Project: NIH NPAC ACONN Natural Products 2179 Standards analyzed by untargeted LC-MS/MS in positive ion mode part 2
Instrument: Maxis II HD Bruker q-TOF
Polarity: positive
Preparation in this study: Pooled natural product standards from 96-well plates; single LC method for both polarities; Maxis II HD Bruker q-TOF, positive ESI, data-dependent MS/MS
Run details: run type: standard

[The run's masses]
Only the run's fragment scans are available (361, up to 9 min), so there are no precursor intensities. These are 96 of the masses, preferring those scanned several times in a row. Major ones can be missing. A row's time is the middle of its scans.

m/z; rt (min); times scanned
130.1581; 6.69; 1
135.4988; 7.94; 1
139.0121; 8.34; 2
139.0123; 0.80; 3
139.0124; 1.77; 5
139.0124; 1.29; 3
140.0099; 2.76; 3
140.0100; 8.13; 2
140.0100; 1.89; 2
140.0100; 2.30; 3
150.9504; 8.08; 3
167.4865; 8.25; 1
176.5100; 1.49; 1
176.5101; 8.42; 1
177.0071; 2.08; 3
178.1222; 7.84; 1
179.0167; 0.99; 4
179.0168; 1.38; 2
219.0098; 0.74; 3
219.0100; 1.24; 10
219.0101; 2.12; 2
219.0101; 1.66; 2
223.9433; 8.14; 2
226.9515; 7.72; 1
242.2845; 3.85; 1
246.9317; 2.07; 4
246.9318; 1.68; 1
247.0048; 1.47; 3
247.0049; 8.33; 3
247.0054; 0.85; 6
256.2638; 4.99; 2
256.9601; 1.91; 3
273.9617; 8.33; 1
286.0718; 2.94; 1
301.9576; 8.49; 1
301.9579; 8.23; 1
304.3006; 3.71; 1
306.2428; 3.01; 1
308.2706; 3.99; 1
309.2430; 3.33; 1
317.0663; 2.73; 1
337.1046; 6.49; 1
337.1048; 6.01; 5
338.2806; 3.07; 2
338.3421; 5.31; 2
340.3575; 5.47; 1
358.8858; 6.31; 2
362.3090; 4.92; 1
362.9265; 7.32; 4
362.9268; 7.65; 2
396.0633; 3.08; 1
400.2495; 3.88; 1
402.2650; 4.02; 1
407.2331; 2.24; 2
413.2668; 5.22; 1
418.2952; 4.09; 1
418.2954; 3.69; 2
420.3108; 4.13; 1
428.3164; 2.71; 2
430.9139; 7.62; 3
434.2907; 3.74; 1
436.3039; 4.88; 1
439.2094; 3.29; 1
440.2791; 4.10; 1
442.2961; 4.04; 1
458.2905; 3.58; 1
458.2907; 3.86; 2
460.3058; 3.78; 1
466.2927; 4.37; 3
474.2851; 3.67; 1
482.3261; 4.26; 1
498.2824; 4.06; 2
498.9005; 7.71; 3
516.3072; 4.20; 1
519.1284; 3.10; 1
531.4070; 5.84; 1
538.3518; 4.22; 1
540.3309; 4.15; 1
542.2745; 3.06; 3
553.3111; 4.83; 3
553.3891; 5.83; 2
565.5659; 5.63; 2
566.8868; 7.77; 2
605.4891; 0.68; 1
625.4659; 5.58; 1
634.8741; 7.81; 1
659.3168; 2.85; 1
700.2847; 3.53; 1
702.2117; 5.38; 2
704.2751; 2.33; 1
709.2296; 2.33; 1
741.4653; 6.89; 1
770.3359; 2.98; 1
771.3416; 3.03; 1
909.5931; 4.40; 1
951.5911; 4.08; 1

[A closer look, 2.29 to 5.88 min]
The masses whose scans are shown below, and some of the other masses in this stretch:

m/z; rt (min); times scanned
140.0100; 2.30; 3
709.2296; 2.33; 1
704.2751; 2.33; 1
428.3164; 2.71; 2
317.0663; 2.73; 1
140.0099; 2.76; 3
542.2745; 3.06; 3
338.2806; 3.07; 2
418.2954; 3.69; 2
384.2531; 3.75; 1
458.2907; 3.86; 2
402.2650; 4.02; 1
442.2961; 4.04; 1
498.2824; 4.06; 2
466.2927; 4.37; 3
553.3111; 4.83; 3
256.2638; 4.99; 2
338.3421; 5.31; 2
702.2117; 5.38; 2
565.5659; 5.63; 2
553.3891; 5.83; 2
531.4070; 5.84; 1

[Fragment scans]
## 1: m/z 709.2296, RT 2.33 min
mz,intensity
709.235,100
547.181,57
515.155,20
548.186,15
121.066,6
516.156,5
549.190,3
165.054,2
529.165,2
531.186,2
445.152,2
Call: [M+Na]+ of C31H42O17: Nuezhenide, CC=C1C(OC2OC(CO)C(O)C(O)C2O)OC=C(C(=O)OC)C1CC(=O)OCC1OC(OCCc2ccc(O)cc2)C(O)C(O)C1O, or an isomer much like it. Class: Saccharolipids.

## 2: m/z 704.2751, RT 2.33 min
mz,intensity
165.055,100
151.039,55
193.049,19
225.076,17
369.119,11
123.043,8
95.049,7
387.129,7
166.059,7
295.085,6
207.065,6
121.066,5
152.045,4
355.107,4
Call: Comes out with scan 1, and together they fit one molecule, C31H42O17, as [M+Na]+ there and [M+NH4]+ here. [M+NH4]+ of C31H42O17: Nuezhenide, CC=C1C(OC2OC(CO)C(O)C(O)C2O)OC=C(C(=O)OC)C1CC(=O)OCC1OC(OCCc2ccc(O)cc2)C(O)C(O)C1O, or an isomer much like it.
Ranked candidates for C31H42O17 [M+NH4]+: Nuezhenide, CC=C1C(OC2OC(CO)C(O)C(O)C2O)OC=C(C(=O)OC)C1CC(=O)OCC1OC(OCCc2ccc(O)cc2)C(O)C(O)C1O: 20%; Excelsioside O-glucopyranoside, CC=C1C(OC2OC(CO)C(O)C(O)C2O)OC=C(C(=O)OC)C1CC(=O)Oc1ccc(CCOC2OC(CO)C(O)C(O)C2O)cc1: 19%; C=CC1C(OC2OC(COC3OC(CO)C(O)C(O)C3O)C(O)C(O)C2O)OC=C(C(=O)OC)C1CC(=O)OCCc1ccc(O)cc1: 4%; none of these: 57%

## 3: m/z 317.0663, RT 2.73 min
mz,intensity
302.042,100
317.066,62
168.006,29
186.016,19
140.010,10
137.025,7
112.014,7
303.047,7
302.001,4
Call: The ion is C16H13O7+.

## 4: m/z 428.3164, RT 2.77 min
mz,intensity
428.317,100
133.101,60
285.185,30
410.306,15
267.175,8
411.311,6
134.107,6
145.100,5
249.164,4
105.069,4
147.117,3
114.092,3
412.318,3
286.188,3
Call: C27H42NO3+; most likely C27H41NO3 as [M+H]+. No structure assigned. Class: Steroids and steroid derivatives.
Ranked candidates for C27H41NO3 [M+H]+: CC1CCC2(NC1)OC1CC3C4C(=O)C=C5CC(O)CCC5(C)C4CCC3(C)C1C2C: 23%; CC1CCC2(NC1)OC1CC3C4CCC5=CC(=O)CCC5(C)C4CC(O)C3(C)C1C2C: 5%; none of these: 72%

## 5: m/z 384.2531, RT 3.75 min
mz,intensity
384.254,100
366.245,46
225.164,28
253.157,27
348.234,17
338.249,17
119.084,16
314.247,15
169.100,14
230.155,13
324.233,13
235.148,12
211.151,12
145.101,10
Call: The ion is C24H34NO3+.
Ranked candidates: Aspochalasin D, CC1=CC2C=C(C)C(C)C3C(CC(C)C)N=C(O)C23C(=O)C=CC(O)C(O)CC1 as [M+H-H2O]+: 7%; Aspochalasin G, CC1=CC2C=C(C)C(C)C3C(CC(C)C)NC(=O)C23C(=O)C=CC2OC2CC1 as [M+H]+: 4%; none of these: 89%

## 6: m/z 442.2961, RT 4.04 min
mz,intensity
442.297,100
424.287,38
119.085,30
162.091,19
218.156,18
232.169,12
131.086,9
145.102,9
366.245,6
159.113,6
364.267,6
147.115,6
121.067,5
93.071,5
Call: The ion is C27H40NO4+.

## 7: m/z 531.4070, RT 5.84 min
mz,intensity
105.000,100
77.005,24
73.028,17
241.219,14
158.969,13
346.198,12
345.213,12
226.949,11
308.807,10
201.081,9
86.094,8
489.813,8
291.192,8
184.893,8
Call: The ion is C30H59O5S+.

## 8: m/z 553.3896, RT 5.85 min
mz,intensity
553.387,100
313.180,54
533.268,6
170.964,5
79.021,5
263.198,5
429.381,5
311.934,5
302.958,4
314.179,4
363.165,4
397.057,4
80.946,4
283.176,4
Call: The ion is C30H58NaO5S+. Another ion of the same compound would help confirm this.

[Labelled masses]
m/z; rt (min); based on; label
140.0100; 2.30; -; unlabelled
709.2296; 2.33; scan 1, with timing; probably [M+Na]+ of the molecule that gives 704.2751 (Nuezhenide or an isomer)
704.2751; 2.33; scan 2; Nuezhenide or an isomer, C31H42O17 [M+NH4]+
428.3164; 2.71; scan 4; probably C27H41NO3 [M+H]+
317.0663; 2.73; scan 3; C16H13O7+
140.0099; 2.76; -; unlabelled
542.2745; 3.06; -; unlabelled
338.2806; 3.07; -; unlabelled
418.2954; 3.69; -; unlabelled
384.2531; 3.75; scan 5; C24H34NO3+
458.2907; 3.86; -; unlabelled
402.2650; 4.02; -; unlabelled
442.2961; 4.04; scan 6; C27H40NO4+
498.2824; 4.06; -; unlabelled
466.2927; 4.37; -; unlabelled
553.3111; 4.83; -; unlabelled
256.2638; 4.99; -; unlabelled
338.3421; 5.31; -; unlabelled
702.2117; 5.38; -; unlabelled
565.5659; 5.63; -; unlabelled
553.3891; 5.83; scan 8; probably C30H58NaO5S+
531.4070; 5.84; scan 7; C30H59O5S+

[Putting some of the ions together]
- At 2.33 min, 2 masses probably come from one molecule, Nuezhenide or an isomer (C31H42O17): 704.2751 [M+NH4]+ and 709.2296 [M+Na]+.